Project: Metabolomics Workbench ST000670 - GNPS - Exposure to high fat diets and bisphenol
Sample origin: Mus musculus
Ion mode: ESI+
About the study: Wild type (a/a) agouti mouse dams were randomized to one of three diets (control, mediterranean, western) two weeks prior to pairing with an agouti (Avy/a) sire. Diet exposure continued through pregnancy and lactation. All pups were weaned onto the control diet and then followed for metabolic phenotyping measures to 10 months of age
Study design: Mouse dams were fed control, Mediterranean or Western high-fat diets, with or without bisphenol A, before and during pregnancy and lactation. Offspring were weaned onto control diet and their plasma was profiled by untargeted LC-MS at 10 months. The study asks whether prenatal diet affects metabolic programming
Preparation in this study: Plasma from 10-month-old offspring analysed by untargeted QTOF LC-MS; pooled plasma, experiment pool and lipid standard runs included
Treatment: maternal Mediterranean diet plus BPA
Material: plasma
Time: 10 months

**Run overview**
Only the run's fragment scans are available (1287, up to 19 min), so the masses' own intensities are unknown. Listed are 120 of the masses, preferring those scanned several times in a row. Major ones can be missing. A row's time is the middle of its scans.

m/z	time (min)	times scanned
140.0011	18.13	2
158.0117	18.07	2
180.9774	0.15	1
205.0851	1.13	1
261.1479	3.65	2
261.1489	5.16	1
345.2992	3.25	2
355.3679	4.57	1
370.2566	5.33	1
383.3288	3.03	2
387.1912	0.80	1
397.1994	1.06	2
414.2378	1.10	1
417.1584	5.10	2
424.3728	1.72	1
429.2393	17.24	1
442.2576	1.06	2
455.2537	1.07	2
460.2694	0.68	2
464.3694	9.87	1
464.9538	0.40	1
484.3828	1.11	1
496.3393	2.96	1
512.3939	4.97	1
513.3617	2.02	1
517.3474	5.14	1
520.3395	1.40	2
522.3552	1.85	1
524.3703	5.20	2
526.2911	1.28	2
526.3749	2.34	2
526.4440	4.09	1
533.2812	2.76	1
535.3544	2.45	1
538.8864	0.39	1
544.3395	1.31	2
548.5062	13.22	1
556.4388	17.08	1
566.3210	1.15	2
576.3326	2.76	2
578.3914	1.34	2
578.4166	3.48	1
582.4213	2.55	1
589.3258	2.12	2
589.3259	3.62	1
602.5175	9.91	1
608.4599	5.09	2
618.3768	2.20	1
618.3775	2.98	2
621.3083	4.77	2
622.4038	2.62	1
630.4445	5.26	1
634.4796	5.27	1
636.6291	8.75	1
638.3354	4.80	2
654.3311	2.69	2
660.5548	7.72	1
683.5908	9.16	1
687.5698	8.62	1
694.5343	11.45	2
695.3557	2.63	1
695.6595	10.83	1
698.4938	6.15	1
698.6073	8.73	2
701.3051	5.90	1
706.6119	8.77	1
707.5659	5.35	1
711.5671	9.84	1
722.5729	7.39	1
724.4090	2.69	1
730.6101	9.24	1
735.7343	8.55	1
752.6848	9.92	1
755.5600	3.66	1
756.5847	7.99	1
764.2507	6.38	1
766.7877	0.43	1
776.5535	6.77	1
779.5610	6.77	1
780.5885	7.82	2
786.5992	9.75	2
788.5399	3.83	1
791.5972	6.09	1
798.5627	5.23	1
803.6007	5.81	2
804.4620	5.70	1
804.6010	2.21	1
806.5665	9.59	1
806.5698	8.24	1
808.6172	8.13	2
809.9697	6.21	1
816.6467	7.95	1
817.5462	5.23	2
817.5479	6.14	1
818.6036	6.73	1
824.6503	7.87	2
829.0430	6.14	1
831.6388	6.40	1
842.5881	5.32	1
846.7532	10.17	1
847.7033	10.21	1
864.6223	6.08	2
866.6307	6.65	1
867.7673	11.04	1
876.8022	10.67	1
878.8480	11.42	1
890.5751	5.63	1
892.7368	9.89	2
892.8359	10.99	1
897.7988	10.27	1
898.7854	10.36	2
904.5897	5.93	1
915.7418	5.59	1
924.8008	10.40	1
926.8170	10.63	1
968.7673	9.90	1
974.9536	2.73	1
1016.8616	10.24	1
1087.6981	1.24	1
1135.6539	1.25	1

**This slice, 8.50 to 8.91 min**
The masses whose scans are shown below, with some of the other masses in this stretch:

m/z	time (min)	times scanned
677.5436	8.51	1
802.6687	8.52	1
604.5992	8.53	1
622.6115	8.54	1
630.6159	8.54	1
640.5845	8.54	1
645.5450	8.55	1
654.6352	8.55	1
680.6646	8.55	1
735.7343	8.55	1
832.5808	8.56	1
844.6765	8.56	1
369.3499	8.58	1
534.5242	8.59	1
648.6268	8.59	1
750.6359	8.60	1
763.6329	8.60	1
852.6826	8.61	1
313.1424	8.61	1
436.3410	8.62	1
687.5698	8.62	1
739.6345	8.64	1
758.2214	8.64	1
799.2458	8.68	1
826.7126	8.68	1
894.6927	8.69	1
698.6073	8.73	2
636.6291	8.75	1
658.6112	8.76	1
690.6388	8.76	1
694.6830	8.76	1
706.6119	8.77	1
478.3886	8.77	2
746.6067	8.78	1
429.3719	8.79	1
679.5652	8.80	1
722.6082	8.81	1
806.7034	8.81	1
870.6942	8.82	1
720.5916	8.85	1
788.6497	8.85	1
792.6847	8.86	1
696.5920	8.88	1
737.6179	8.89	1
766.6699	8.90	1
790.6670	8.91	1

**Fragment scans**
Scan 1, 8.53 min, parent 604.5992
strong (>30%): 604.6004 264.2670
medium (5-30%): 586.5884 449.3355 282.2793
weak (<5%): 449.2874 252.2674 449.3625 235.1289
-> Ion formula C40H78NO2+; adduct and structure open. Confidence 1.00.
Peak formulas, by exact mass:
  252.2674: C17H34N+
  264.2670: C18H34N+
  282.2793: C18H36NO+
  586.5884: C40H76NO+ (H2O lost)
  604.6004: C40H78NO2+ precursor

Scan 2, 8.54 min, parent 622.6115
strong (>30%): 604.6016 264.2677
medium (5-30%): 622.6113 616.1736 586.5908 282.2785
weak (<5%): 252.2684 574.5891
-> [M+H]+ of Cer 18:1;O2/22:0, C40H79NO3 (rule-based lipid annotation).
Peak formulas, by exact mass:
  264.2677: C18H34N+
  282.2785: C18H36NO+
  586.5908: C40H76NO+ (2 H2O lost)
  604.6016: C40H78NO2+ (H2O lost)
  622.6113: C40H80NO3+ precursor

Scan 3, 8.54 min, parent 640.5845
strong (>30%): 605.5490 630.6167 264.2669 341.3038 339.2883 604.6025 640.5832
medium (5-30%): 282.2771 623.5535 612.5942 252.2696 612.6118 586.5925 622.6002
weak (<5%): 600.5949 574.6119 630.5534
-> Ion formula C39H78NO5+; adduct and structure open. Confidence 1.00. Likely class: Glycerolipids.
Peak formulas, by exact mass:
  252.2696: C17H34N+
  264.2669: C18H34N+
  282.2771: C18H36NO+
  339.2883: C21H39O3+
  341.3038: C21H41O3+
  605.5490: C39H73O4+ (H2O + NH3 lost)
  612.5942: C38H78NO4+ (CO lost)
  640.5832: C39H78NO5+ precursor

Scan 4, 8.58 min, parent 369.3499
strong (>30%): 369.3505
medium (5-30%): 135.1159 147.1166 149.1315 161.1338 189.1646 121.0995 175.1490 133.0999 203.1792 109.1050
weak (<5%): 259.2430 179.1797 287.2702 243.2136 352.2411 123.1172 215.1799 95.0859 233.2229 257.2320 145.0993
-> Ion formula C27H45+; adduct and structure open. Possibly formed in the source. Confidence 1.00.
Peak formulas, by exact mass:
  95.0859: C7H11+
  123.1172: C9H15+
  133.0999: C10H13+
  135.1159: C10H15+
  147.1166: C11H15+
  149.1315: C11H17+
  175.1490: C13H19+
  179.1797: C13H23+
  189.1646: C14H21+
  203.1792: C15H23+
  215.1799: C16H23+
  259.2430: C19H31+
  369.3505: C27H45+ precursor

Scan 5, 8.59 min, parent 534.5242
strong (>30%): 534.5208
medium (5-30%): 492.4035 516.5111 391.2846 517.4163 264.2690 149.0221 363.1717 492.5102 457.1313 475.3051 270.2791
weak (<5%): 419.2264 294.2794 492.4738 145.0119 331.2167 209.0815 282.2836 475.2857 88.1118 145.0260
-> The fragments point to ceramide: Cer 18:1;O2/17:0, C35H69NO3, [M+H-H2O]+.
Peak formulas, by exact mass:
  88.1118: C5H14N+
  264.2690: C18H34N+
  270.2791: C17H36NO+
  294.2794: C19H36NO+
  492.4738: C32H62NO2+ (C3H6 lost)
  492.5102: C33H66NO+ (C2H2O lost)
  516.5111: C35H66NO+ (H2O lost)
  534.5208: C35H68NO2+ precursor

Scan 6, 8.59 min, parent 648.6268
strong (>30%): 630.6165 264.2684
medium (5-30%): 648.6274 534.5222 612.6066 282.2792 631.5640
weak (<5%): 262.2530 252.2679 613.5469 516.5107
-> The fragments point to ceramide: Cer 18:1;O2/24:1, C42H81NO3, [M+H]+. Double-bond positions are not determined.
Peak formulas, by exact mass:
  252.2679: C17H34N+
  262.2530: C18H32N+
  264.2684: C18H34N+
  282.2792: C18H36NO+
  534.5222: C35H68NO2+
  612.6066: C42H78NO+ (2 H2O lost)
  630.6165: C42H80NO2+ (H2O lost)
  648.6274: C42H82NO3+ precursor

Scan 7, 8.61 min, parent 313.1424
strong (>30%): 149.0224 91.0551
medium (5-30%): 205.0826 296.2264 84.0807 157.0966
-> [M+H]+ of C19H20O4; probably Benzyl butyl phthalate, CCCCOC(=O)c1ccccc1C(=O)OCc1ccccc1 or a near isomer. Confidence 0.81.
Peak formulas, by exact mass:
  91.0551: C7H7+
  149.0224: C8H5O3+
Candidates for C19H20O4 [M+H]+, with the chance of each:
  Benzyl butyl phthalate, CCCCOC(=O)c1ccccc1C(=O)OCc1ccccc1, p=45%
  none of these, p=55%

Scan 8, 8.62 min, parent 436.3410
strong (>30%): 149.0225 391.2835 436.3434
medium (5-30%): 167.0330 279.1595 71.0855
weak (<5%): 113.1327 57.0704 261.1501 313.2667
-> Likely formula C26H42O4 ([M+NH4]+, ion C26H46NO4+). Confidence 0.94. Likely class: Benzene and substituted derivatives.
Peak formulas, by exact mass:
  71.0855: C5H11+
  113.1327: C8H17+
  149.0225: C8H5O3+
  167.0330: C8H7O4+
  279.1595: C16H23O4+
  391.2835: C24H39O4+ (C2H7N lost)
  436.3434: C26H46NO4+ precursor

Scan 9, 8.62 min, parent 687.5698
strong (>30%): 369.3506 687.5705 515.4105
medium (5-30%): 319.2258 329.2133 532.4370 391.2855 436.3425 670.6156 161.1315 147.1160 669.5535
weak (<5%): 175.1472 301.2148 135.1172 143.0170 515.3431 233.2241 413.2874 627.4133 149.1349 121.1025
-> Likely formula C47H74O3 ([M+H]+, ion C47H75O3+). This scan alone may not settle the call. Confidence 0.74.
Peak formulas, by exact mass:
  135.1172: C10H15+
  147.1160: C11H15+
  161.1315: C12H17+
  175.1472: C13H19+
  301.2148: C20H29O2+
  319.2258: C20H31O3+
  369.3506: C27H45+
  687.5705: C47H75O3+ precursor
Candidates for C47H74O3 [M+H]+, with the chance of each:
  CCC(CCCC(CC)C(=O)CC(=O)OC1CCC2(C)C(=CCC3C2CCC2(C)C(C(C)CCCC(C)C)CCC32)C1)CCc1ccccc1, p=10%
  CCC=CCC=CCC=CCC=CCC=CCC(CC(=O)O)OC1CCC2(C)C(=CCC3C2CCC2(C)C(C(C)CCCC(C)C)CCC32)C1, p=3%
  none of these, p=87%

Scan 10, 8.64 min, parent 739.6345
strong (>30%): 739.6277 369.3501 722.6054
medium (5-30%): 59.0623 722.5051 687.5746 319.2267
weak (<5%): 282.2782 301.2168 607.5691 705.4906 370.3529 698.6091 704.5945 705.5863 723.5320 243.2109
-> Tentative composition C47H83N2O4+. Another ion of the same compound would help confirm this. Confidence 0.79.
Peak formulas, by exact mass:
  282.2782: C18H36NO+
  301.2168: C20H29O2+
  319.2267: C20H31O3+
  369.3501: C27H45+
  722.6054: C47H80NO4+ (NH3 lost)
  739.6277: C47H83N2O4+ precursor

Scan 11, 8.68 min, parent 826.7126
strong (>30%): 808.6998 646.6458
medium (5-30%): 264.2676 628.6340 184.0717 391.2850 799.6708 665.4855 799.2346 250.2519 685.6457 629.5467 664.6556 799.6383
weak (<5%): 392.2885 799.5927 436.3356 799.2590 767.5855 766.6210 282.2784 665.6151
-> Likely formula C49H95NO8 ([M+H]+, ion C49H96NO8+). Confidence 0.95. Likely class: Sphingolipids.
Peak formulas, by exact mass:
  250.2519: C17H32N+
  264.2676: C18H34N+
  391.2850: C24H39O4+
  628.6340: C43H82NO+
  646.6458: C43H84NO2+
  664.6556: C43H86NO3+
  685.6457: C46H85O3+
  808.6998: C49H94NO7+ (H2O lost)

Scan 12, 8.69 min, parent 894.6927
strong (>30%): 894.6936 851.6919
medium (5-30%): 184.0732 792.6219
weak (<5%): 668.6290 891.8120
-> Likely the lipid PC 44:4 (C52H96NO8P, [M+H]+). Confidence 0.86.
Peak formulas, by exact mass:
  184.0732: C5H15NO4P+
  792.6219: C47H87NO6P+
  851.6919: C51H96O7P+ (HNCO lost)
  894.6936: C52H97NO8P+ precursor

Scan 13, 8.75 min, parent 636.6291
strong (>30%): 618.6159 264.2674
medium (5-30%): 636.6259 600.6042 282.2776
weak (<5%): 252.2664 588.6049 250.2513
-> [M+H]+ of Cer 18:1;O2/23:0, C41H81NO3 (rule-based lipid annotation). Double-bond positions are not determined.
Peak formulas, by exact mass:
  264.2674: C18H34N+
  282.2776: C18H36NO+
  600.6042: C41H78NO+ (2 H2O lost)
  618.6159: C41H80NO2+ (H2O lost)
  636.6259: C41H82NO3+ precursor

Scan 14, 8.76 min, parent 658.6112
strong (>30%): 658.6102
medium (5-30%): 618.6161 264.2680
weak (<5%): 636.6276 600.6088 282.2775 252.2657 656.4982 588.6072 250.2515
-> Appears at about the same time as scan 13, and together they fit one molecule, C41H81NO3, as [M+H]+ there and [M+Na]+ here. That would make the ion C41H81NNaO3+.
Peak formulas, by exact mass:
  264.2680: C18H34N+
  282.2775: C18H36NO+
  658.6102: C41H81NNaO3+ precursor

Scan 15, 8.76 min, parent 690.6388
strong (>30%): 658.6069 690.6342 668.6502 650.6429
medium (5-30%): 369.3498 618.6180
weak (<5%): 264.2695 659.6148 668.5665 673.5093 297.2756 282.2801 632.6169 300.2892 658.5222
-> Reads as inorganic or metal-containing ion. Confidence 0.80.

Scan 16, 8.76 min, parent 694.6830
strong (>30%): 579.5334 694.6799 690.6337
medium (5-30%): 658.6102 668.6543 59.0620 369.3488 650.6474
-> Reads as inorganic or metal-containing ion. Confidence 0.80.

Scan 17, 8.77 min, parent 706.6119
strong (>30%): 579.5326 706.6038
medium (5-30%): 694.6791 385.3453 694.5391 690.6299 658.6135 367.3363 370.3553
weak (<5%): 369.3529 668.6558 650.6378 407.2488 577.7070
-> Tentative formulas, best first: C47H80NO3+ 0.33. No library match.

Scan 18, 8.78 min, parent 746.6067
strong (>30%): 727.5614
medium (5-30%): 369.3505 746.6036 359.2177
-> Ion formula C49H80NO4+; adduct and structure open. This scan alone may not settle the call. Much of the strong signal is not assigned to this ion.

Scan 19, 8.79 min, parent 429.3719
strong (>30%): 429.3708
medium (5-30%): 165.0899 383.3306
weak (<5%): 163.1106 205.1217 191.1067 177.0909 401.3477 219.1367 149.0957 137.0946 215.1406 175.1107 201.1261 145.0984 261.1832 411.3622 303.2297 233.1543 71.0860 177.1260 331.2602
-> Ion formula C29H49O2+; adduct and structure open. This scan alone may not settle the call. Confidence 0.96.
Peak formulas, by exact mass:
  149.0957: C10H13O+
  163.1106: C11H15O+
  165.0899: C10H13O2+
  175.1107: C12H15O+
  177.0909: C11H13O2+
  191.1067: C12H15O2+
  201.1261: C14H17O+
  205.1217: C13H17O2+
  219.1367: C14H19O2+
  233.1543: C15H21O2+
  261.1832: C17H25O2+
  303.2297: C20H31O2+
  383.3306: C27H43O+ (C2H6O lost)
  411.3622: C29H47O+ (H2O lost)
  429.3708: C29H49O2+ precursor

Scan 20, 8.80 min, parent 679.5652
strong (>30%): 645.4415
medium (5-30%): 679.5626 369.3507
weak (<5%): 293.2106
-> Ion formula C45H75O4+; adduct and structure open. This scan alone may not settle the call. Much of the strong signal is not assigned to this ion.

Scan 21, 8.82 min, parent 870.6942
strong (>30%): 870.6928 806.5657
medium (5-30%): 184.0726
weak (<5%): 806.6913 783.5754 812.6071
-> Tentative composition C50H97NO8P+.

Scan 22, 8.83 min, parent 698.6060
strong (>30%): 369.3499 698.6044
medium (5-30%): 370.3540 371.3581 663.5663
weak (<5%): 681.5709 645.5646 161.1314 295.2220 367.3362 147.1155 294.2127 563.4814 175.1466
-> Likely formula C45H76O4 ([M+NH4]+, ion C45H80NO4+). Confidence 0.93.
Peak formulas, by exact mass:
  369.3499: C27H45+
  663.5663: C45H75O3+ (H2O + NH3 lost)
  698.6044: C45H80NO4+ precursor

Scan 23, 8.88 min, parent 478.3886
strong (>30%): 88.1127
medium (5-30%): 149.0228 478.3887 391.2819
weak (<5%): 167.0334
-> Tentative composition C29H52NO4+. Confidence 0.83.
Peak formulas, by exact mass:
  88.1127: C5H14N+
  149.0228: C8H5O3+
  391.2819: C24H39O4+ (C5H13N lost)
  478.3887: C29H52NO4+ precursor

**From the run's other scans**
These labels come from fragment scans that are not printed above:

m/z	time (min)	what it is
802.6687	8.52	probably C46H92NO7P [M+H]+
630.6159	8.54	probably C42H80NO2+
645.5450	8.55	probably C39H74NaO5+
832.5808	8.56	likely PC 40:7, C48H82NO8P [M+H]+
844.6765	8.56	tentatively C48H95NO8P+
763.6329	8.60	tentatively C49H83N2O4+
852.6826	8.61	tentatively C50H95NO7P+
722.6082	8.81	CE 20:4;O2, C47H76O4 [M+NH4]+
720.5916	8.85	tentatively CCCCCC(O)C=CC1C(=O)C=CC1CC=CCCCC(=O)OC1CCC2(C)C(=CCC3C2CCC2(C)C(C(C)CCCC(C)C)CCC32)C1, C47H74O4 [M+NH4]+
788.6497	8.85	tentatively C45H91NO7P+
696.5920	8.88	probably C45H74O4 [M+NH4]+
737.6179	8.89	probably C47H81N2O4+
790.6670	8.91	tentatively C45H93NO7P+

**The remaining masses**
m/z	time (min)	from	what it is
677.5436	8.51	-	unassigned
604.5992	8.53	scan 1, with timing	probably [M+H-H2O]+ of the molecule that gives 622.6115 (Cer 18:1;O2/22:0)
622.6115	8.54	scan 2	Cer 18:1;O2/22:0, C40H79NO3 [M+H]+
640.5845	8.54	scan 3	C39H78NO5+
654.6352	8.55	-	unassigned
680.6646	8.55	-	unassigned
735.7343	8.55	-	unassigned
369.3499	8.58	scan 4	C27H45+
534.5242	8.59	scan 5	Cer 18:1;O2/17:0, C35H69NO3 [M+H-H2O]+
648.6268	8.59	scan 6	Cer 18:1;O2/24:1, C42H81NO3 [M+H]+
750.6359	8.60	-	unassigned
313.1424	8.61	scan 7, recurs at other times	likely Benzyl butyl phthalate or an isomer, C19H20O4 [M+H]+, usually a lab contaminant (perhaps background, or a peak's tail)
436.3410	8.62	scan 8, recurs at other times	probably C26H42O4 [M+NH4]+ (perhaps background, or a peak's tail)
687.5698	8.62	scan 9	probably C47H74O3 [M+H]+
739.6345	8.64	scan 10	tentatively C47H83N2O4+
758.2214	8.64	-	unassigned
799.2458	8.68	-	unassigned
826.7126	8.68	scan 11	probably C49H95NO8 [M+H]+
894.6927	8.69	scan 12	likely PC 44:4, C52H96NO8P [M+H]+
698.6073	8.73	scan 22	probably C45H76O4 [M+NH4]+
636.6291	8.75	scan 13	Cer 18:1;O2/23:0, C41H81NO3 [M+H]+
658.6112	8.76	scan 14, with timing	probably [M+Na]+ of the molecule that gives 636.6291 (Cer 18:1;O2/23:0)
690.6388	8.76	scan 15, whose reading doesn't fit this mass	unassigned
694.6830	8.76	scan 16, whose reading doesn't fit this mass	unassigned
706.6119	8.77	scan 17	unassigned
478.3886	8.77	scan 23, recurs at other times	tentatively C29H52NO4+ (perhaps background, or a peak's tail)
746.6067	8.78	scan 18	probably C49H80NO4+ (the spectrum may be mixed)
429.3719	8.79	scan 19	probably C29H49O2+
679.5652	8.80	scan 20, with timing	probably [M+H]+ of the molecule that gives 696.5920 (C45H74O4)
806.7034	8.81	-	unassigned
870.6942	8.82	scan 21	tentatively C50H97NO8P+
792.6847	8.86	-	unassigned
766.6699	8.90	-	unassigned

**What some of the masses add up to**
- At 8.54 min, 2 masses probably come from one molecule, Cer 18:1;O2/22:0 (C40H79NO3): 622.6115 [M+H]+ and 604.5992 [M+H-H2O]+.
- At 8.75 min, 2 masses probably come from one molecule, Cer 18:1;O2/23:0 (C41H81NO3): 636.6291 [M+H]+ and 658.6112 [M+Na]+.
- At 8.88 min, 2 masses probably come from one molecule, C45H74O4: 696.5920 [M+NH4]+ and 679.5652 [M+H]+.